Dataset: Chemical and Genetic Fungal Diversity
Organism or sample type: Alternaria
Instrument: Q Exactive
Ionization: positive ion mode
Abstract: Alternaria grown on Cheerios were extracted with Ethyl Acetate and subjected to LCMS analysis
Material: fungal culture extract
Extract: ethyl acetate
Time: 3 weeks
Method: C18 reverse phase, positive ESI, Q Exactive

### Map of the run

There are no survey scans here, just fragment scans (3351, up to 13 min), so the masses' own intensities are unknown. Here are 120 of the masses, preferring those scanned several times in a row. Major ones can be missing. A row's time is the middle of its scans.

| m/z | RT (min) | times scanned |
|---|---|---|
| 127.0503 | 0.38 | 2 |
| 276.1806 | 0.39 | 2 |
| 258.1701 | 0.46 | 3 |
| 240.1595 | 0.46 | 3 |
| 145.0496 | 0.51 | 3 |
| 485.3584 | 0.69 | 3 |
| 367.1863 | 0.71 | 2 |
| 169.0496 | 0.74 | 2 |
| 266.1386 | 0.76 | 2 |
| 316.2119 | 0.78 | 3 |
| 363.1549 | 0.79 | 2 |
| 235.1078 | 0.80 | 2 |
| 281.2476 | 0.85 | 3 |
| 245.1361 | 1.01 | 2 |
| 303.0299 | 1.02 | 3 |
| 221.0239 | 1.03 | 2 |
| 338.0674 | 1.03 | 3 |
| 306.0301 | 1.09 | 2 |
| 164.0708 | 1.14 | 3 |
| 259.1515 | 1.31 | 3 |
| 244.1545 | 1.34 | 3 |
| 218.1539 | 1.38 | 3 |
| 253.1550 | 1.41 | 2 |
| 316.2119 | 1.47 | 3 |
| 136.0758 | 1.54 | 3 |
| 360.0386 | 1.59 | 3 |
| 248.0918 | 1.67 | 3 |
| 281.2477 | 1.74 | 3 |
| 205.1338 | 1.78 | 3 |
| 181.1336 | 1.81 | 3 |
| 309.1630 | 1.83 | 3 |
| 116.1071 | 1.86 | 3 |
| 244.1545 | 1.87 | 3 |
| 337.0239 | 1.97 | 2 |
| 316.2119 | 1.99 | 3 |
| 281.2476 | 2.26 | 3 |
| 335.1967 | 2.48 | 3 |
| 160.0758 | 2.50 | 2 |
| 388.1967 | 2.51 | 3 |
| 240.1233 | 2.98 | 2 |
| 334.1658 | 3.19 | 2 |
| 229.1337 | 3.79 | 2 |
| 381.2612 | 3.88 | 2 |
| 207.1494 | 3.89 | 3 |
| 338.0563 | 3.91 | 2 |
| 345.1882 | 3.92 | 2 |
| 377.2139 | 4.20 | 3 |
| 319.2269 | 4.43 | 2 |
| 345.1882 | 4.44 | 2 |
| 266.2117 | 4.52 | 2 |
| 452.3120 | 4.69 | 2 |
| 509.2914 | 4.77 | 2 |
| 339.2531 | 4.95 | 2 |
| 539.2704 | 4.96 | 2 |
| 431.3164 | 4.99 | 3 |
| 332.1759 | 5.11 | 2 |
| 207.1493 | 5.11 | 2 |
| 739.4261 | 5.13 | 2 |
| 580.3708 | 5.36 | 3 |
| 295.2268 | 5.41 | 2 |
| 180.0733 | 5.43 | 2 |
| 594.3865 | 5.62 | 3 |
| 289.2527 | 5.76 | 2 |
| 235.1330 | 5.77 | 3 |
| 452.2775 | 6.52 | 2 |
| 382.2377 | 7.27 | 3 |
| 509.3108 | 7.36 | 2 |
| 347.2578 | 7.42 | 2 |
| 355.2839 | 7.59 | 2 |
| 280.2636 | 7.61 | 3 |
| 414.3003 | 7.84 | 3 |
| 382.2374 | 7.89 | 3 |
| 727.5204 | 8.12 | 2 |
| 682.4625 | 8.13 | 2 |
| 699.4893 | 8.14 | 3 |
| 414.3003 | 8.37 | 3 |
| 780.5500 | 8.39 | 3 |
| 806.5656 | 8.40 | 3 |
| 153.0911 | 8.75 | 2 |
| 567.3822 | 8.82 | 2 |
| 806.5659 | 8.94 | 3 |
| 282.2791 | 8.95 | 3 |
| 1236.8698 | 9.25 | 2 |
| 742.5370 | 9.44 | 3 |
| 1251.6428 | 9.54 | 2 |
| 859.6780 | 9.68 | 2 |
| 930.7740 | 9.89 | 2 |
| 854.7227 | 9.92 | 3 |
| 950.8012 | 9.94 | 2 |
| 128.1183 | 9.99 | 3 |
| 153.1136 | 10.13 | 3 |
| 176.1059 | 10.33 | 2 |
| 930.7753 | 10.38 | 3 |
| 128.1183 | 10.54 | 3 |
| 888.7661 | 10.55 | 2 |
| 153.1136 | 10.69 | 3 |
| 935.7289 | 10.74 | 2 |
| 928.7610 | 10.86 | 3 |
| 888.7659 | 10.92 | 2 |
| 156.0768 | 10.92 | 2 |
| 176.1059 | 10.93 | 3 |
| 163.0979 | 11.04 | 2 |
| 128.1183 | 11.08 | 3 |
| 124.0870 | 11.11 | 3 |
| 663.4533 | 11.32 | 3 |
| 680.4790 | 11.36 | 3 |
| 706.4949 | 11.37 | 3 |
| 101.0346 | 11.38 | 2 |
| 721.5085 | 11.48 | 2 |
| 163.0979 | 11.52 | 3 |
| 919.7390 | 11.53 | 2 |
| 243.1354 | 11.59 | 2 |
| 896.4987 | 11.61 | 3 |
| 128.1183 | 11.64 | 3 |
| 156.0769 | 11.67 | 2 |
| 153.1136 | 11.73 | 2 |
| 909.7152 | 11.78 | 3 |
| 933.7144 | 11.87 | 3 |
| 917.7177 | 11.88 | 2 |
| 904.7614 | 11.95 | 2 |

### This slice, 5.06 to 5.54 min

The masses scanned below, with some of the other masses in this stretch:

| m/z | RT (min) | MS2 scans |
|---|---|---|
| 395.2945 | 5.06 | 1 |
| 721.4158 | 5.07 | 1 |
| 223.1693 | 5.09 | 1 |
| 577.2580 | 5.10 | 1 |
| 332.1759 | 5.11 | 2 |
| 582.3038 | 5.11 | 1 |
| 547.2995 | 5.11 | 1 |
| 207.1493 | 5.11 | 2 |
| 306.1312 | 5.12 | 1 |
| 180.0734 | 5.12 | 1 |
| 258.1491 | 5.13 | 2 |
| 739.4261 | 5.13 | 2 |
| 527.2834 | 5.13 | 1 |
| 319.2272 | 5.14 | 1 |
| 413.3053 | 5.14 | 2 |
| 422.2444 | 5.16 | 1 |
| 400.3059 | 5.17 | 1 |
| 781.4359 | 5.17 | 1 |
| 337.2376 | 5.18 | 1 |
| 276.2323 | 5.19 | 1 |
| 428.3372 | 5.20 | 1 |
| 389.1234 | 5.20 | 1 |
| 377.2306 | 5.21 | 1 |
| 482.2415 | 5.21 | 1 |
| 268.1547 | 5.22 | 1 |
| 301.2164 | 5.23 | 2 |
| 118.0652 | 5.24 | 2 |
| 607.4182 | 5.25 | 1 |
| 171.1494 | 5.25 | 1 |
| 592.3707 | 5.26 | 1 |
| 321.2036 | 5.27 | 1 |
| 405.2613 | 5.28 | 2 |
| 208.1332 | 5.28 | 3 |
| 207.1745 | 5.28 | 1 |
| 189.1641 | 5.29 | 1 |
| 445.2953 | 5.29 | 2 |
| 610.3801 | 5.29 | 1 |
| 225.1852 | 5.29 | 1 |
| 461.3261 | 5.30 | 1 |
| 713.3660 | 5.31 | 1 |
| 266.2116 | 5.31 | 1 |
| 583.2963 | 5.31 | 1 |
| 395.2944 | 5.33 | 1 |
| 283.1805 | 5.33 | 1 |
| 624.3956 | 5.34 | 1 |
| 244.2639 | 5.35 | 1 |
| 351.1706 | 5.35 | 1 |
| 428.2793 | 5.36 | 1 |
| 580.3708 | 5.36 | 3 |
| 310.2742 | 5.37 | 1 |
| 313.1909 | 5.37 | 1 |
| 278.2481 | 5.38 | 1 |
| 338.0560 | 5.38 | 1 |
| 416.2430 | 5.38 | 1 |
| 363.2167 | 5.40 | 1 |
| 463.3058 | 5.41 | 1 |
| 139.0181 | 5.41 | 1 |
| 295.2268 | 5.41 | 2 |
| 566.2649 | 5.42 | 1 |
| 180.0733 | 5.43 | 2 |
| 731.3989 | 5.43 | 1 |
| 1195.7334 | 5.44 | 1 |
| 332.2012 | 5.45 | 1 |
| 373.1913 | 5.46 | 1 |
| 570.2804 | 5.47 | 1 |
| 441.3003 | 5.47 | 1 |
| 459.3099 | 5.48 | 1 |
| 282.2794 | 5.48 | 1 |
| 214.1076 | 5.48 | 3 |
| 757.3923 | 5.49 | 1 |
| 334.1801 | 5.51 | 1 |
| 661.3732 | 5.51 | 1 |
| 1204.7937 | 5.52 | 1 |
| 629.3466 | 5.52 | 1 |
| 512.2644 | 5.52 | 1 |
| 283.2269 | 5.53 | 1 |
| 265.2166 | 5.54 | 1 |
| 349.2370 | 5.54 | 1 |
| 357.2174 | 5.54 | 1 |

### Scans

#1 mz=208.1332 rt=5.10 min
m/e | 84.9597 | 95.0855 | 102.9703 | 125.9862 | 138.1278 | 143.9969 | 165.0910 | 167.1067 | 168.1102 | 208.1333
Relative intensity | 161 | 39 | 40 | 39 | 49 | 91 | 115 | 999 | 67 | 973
Ion formula probably C12H18NO2+. This scan alone may not settle the call. Estimated probability 0.81.

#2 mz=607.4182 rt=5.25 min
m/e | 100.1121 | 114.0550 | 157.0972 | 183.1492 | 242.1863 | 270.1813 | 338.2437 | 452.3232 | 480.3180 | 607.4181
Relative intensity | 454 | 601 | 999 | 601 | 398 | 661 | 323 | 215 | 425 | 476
Ion C31H55N6O6+, likely [M+H]+ of C31H54N6O6; structure open. Estimated probability 0.99.

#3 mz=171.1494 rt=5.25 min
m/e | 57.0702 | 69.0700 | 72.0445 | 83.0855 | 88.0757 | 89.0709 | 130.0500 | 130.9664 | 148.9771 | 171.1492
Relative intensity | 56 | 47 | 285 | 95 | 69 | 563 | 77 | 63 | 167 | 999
Tentatively 3-Cyclohexyl-1,1-dimethylurea, CN(C)C(=O)NC1CCCCC1 (C9H18N2O, [M+H]+). Estimated probability 0.57.
Ranked candidates for C9H18N2O [M+H]+: 0.57 3-Cyclohexyl-1,1-dimethylurea, CN(C)C(=O)NC1CCCCC1; 0.43 none of these

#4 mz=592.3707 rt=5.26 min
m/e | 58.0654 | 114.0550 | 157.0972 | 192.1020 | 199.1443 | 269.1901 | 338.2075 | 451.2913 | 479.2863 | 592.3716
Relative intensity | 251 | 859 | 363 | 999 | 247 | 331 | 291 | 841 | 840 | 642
Fragments: 479.2863 C24H39N4O6+, 451.2913 C23H39N4O5+, 269.1901 C19H25O+, 192.1020 C11H14NO2+, 157.0972 C7H13N2O2+, 114.0550 C5H8NO2+. The ion is C30H50N5O7+. Estimated probability 1.00. Class: Peptidomimetics.

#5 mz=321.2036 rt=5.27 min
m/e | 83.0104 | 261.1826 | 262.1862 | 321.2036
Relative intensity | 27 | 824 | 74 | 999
Ion C17H30NaO4+, likely [M+Na]+ of C17H30O4; structure open. Estimated probability 0.94.

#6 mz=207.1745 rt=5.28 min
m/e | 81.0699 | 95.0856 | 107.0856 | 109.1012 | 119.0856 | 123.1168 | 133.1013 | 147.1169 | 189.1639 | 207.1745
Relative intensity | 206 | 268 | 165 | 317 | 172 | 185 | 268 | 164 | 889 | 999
Assigned product ions: 189.1639 C14H21+, 133.1013 C10H13+, 109.1012 C8H13+, 95.0856 C7H11+. The ion is C14H23O+. Estimated probability 1.00.

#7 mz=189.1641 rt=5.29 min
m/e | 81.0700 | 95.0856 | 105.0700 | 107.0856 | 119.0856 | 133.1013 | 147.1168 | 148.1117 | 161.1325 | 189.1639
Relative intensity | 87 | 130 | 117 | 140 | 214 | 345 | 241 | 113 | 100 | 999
The ion is C14H21+. Estimated probability 1.00.

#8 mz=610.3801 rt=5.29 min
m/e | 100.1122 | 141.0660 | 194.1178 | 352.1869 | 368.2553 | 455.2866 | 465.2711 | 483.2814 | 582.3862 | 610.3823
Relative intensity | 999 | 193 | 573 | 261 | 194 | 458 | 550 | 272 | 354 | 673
Assigned product ions: 582.3862 C29H52N5O7+, 483.2814 C23H39N4O7+, 465.2711 C23H37N4O6+, 455.2866 C22H39N4O6+, 194.1178 C11H16NO2+, 100.1122 C6H14N+. Ion C30H52N5O8+, likely [M+H]+ of C30H51N5O8; structure open. Estimated probability 0.95. Class: Peptidomimetics.

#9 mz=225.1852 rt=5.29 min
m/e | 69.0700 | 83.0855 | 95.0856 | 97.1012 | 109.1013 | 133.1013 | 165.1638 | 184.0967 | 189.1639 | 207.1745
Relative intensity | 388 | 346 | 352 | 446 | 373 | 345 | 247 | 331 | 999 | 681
Assigned ions: 207.1745 C14H23O+, 189.1639 C14H21+, 109.1013 C8H13+, 97.1012 C7H13+, 95.0856 C7H11+, 69.0700 C5H9+. Level 3: related to the [M+H-H2O]+ ion of 12-Hydroxy lauric acid, O=C(O)CCCCCCCCCCCO, with +C2H2 (+26.0157 Da). That gives C14H25O2+. Reads as C2H2 more (two carbons and a double bond). The formula is firmer than the structure.

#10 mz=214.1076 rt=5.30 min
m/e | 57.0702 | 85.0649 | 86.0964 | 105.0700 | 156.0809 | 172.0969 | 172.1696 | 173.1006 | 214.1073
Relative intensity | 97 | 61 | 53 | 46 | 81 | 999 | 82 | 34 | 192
Precursor loses C2H2O to 172.0969. Ion C10H16NO4+, likely [M+H]+ of C10H15NO4; structure open. Estimated probability 0.70.

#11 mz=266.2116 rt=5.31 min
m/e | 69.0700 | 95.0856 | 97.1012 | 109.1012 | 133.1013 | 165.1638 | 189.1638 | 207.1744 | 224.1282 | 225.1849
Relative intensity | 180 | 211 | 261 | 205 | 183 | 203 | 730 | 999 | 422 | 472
Ion formula probably C16H28NO2+. Estimated probability 0.83.

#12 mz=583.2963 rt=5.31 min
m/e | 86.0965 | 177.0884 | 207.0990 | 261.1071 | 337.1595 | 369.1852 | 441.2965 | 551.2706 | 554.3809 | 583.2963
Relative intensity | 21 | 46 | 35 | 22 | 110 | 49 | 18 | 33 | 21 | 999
Precursor loses CH4O to 551.2706. Small ions: 86.0965 C5H12N+. Commonly read as 86.0965 (leucine or isoleucine immonium), though other structures fit. Formula: undetermined. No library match.

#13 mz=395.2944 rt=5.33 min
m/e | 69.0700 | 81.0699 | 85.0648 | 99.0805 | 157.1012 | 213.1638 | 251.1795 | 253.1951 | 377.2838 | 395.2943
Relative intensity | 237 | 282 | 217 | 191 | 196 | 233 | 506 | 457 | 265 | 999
Assigned product ions: 253.1951 C19H25+, 251.1795 C19H23+. The ion is C27H39O2+. Estimated probability 1.00.

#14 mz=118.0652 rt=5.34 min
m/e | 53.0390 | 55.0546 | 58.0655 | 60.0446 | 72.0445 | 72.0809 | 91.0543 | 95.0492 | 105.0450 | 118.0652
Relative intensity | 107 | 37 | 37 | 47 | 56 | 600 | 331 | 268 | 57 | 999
Precursor loses HCN to 91.0543. Ion formula probably C8H8N+.

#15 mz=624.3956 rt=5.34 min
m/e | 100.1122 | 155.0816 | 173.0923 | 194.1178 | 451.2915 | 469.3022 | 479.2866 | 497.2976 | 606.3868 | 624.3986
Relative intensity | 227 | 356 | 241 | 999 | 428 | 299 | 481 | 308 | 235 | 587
Ion C31H54N5O8+, likely [M+H]+ of C31H53N5O8; structure open. Estimated probability 0.98.

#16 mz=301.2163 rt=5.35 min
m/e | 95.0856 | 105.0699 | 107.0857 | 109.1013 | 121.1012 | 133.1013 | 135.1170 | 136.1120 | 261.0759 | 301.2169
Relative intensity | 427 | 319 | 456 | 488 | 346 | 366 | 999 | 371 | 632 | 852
Fragments: 135.1170 C10H15+, 109.1013 C8H13+. The ion is C20H29O2+. Estimated probability 1.00.

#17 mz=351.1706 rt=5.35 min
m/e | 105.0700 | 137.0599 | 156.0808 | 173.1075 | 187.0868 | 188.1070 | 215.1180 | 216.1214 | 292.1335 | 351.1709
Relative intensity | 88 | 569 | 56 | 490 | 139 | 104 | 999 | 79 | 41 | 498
Ion C21H23N2O3+, likely [M+H]+ of C21H22N2O3; structure open. Estimated probability 0.84.

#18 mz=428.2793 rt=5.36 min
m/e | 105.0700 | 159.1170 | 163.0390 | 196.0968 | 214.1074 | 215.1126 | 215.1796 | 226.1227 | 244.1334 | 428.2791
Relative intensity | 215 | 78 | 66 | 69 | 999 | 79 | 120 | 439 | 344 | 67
The ion is C26H38NO4+. Estimated probability 0.93.

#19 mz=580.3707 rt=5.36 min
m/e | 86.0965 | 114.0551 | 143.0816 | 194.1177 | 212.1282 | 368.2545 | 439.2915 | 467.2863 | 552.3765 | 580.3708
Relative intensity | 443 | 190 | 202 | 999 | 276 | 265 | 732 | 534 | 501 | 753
[M+H]+ of C29H49N5O7. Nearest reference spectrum destruxin B2, C1CC2C(=O)NC(C(C)C)C(=O)N(C)C(C(C)C)C(=O)N(C)C(C)C(=O)NCCC(=O)OC(CC(C)C)C(=O)N2C1; the fit is partial, so an isomer is as likely.

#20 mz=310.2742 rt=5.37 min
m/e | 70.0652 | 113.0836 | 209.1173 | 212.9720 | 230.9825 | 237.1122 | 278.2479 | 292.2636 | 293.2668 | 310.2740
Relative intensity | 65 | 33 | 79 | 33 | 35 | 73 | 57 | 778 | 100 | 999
The ion is C19H36NO2+. Estimated probability 1.00.

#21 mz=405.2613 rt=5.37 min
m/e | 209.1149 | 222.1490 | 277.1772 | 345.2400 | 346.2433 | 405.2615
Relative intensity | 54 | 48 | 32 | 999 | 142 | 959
Fragments: 345.2400 C20H34NaO3+, 209.1149 C10H18NaO3+. Ion C22H38NaO5+, likely [M+Na]+ of C22H38O5; structure open. Estimated probability 0.98. Class: Prenol lipids.

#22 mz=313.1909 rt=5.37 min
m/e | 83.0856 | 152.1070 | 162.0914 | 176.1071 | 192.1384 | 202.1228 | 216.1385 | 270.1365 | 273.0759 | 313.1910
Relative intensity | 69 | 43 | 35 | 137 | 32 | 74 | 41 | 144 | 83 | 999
Ion formula probably C19H25N2O2+. Estimated probability 0.68.

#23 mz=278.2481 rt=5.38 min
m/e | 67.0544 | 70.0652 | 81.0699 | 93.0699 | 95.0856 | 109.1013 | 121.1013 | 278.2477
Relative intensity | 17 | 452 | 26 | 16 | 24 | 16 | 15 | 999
Fragments: 95.0856 C7H11+, 81.0699 C6H9+, 70.0652 C4H8N+. The ion is C18H32NO+. Estimated probability 0.99.

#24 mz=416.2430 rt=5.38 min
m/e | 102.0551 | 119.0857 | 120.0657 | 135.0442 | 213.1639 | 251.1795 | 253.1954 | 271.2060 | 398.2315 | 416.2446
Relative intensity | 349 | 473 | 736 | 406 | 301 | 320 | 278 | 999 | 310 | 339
Assigned ions: 271.2060 C19H27O+, 135.0442 C8H7O2+, 120.0657 C4H10NO3+, 119.0857 C9H11+. The ion is C24H34NO5+. Estimated probability 0.99.

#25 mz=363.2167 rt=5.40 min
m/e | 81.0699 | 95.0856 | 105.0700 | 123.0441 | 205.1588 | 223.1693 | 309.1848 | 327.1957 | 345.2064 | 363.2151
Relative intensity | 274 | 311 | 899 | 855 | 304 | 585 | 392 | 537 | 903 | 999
Fragments: 345.2064 C21H29O4+, 223.1693 C14H23O2+, 123.0441 C7H7O2+, 105.0700 C8H9+. Ion C21H31O5+, likely [M+H]+ of C21H30O5; structure open. Estimated probability 0.96.
Ranked candidates for C21H30O5 [M+H]+: 0.08 Tricycloalternarene K, CC(CCCC(C)C1=CCC2(C)OC3=C(CC12)C(=O)CCC3O)C(=O)O; 0.04 CC(CCCC(C)C1=CCC2(C)OC3=C(CC12)C(=O)C(O)CC3)C(=O)O; 0.03 CC(C=O)=CCCC(C)C1=CCC(C)(O)C1CC1=C(O)CCC(O)C1=O; 0.85 none of these

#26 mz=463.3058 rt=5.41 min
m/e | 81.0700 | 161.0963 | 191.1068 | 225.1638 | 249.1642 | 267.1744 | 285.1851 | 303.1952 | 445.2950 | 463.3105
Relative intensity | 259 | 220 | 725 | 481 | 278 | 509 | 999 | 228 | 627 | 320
The ion is C27H43O6+. Estimated probability 1.00.

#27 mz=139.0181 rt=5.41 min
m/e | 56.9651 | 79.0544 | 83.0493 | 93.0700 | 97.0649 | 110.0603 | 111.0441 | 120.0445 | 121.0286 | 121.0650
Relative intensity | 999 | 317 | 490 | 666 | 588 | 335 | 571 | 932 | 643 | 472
Likely calcium adduct ion: CaC4H7N2O+. This scan alone may not settle the call. Estimated probability 0.77.

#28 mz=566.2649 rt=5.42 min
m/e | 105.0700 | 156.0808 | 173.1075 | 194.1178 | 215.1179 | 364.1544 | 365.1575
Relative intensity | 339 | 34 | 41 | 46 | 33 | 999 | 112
Small ions: 105.0700 C8H9+. Formula: undetermined. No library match.

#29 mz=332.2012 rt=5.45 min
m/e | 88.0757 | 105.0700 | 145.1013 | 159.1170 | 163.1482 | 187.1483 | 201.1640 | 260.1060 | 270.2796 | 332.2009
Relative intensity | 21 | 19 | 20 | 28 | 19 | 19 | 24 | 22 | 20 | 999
Small ions: 163.1482 C12H19+, 159.1170 C12H15+, 145.1013 C11H13+, 105.0700 C8H9+, 88.0757 C4H10NO+. Formula: undetermined. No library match.

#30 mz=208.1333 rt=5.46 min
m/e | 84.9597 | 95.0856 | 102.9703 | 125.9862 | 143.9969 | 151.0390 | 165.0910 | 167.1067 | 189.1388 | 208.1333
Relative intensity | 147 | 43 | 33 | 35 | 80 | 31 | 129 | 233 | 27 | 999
Ion formula probably C12H18NO2+. This scan alone may not settle the call. Estimated probability 0.81.

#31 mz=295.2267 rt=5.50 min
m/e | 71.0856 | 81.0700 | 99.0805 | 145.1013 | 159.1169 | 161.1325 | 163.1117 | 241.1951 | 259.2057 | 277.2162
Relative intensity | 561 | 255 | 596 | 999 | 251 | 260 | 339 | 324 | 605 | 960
The ion is C18H31O3+. Estimated probability 1.00.

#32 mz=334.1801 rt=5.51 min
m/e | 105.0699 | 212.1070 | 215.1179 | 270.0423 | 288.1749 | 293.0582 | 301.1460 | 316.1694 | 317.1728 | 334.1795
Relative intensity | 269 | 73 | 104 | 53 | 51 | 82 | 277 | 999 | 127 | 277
Ion C22H24NO2+, likely [M+H]+ of C22H23NO2; structure open. Estimated probability 0.89.

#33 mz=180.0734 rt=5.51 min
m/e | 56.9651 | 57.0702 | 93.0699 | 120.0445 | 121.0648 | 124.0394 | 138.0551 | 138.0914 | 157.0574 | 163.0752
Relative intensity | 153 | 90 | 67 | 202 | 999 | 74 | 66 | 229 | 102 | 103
Small ions: 57.0702 C4H9+. Formula: undetermined. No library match.

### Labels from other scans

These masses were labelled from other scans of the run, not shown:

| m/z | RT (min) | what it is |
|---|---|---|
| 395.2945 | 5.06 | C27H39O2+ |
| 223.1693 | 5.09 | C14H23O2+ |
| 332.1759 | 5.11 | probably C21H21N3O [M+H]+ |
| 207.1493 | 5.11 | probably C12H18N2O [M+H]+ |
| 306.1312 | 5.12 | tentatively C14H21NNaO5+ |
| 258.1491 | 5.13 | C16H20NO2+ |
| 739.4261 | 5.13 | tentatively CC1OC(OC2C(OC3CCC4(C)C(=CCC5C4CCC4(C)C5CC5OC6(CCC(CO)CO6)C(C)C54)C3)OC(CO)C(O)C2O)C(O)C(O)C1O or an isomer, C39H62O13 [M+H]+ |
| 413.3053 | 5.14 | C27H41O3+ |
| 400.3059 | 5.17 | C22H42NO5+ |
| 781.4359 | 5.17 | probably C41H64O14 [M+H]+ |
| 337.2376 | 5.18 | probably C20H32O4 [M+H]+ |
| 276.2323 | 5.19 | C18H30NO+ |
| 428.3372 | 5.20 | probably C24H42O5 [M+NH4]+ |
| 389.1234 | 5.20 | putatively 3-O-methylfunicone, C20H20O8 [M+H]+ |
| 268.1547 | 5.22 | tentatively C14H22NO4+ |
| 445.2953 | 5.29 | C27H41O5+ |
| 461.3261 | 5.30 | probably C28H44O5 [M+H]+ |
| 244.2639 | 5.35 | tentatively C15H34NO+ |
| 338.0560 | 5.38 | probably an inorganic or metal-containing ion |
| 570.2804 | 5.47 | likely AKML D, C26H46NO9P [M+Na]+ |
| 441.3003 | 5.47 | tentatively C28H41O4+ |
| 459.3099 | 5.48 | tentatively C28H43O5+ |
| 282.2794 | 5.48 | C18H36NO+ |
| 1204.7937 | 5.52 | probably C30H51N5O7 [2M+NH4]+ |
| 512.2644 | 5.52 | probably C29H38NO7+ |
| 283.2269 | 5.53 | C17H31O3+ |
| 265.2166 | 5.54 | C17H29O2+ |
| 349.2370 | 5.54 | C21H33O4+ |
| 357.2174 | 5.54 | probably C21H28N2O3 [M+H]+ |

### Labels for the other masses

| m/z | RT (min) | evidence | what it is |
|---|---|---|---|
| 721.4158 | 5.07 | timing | probably [M+H-H2O]+ of the molecule that gives 739.4261 (C39H62O13) |
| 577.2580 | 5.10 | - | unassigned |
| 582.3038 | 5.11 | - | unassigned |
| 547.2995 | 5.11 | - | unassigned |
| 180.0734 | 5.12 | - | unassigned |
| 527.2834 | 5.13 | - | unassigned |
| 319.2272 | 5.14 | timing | probably [M+H-H2O]+ of the molecule that gives 337.2376 (C20H32O4) |
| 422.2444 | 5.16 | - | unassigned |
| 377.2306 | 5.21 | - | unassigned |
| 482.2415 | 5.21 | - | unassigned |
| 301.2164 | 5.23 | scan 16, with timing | probably [M+H-2H2O]+ of the molecule that gives 337.2376 (C20H32O4) |
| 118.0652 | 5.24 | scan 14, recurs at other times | tentatively C8H8N+ (perhaps background, or a peak's tail) |
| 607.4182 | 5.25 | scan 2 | probably C31H54N6O6 [M+H]+ |
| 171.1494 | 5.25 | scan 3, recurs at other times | tentatively 3-Cyclohexyl-1,1-dimethylurea, C9H18N2O [M+H]+ (perhaps background, or a peak's tail) |
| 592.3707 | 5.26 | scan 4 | C30H50N5O7+ |
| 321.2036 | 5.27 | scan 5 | probably C17H30O4 [M+Na]+ |
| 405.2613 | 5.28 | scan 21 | probably C22H38O5 [M+Na]+ |
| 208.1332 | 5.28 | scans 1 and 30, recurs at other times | tentatively C12H18NO2+ (perhaps background, or a peak's tail) |
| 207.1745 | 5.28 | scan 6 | C14H23O+ |
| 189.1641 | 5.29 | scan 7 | C14H21+ |
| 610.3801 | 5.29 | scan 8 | probably C30H51N5O8 [M+H]+ |
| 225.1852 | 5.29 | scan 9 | C14H25O2+ |
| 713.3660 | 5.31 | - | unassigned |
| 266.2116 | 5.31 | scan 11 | tentatively C16H28NO2+ |
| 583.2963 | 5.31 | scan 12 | unassigned |
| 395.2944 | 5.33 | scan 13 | C27H39O2+ |
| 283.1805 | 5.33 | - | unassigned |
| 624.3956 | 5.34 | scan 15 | probably C31H53N5O8 [M+H]+ |
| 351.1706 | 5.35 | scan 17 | probably C21H22N2O3 [M+H]+ |
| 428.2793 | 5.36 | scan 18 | C26H38NO4+ |
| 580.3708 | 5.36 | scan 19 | tentatively destruxin B2 or an isomer, C29H49N5O7 [M+H]+ |
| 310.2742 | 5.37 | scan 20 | C19H36NO2+ |
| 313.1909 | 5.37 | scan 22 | tentatively C19H25N2O2+ |
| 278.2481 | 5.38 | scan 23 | C18H32NO+ |
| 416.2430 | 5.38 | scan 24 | C24H34NO5+ |
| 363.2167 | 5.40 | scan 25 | probably C21H30O5 [M+H]+ |
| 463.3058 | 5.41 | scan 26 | C27H43O6+ |
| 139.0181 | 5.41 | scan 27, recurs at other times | probably a calcium adduct ion (perhaps background, or a peak's tail) |
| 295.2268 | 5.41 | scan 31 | C18H31O3+ |
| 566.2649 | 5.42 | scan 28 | unassigned |
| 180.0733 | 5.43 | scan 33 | unassigned |
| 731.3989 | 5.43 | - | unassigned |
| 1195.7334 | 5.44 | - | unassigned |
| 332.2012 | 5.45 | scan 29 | unassigned |
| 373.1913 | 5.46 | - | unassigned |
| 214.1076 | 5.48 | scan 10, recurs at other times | probably C10H15NO4 [M+H]+ (perhaps background, or a peak's tail) |
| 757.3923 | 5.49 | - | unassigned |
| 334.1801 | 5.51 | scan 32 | probably C22H23NO2 [M+H]+ |
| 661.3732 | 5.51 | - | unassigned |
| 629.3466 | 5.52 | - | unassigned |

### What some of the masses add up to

- At 5.13 min, 2 masses probably come from one molecule, tentatively CC1OC(OC2C(OC3CCC4(C)C(=CCC5C4CCC4(C)C5CC5OC6(CCC(CO)CO6)C(C)C54)C3)OC(CO)C(O)C2O)C(O)C(O)C1O or an isomer (C39H62O13): 739.4261 [M+H]+ and 721.4158 [M+H-H2O]+.
- At 5.18 min, 3 masses probably come from one molecule, C20H32O4: 337.2376 [M+H]+, 319.2272 [M+H-H2O]+ and 301.2164 [M+H-2H2O]+.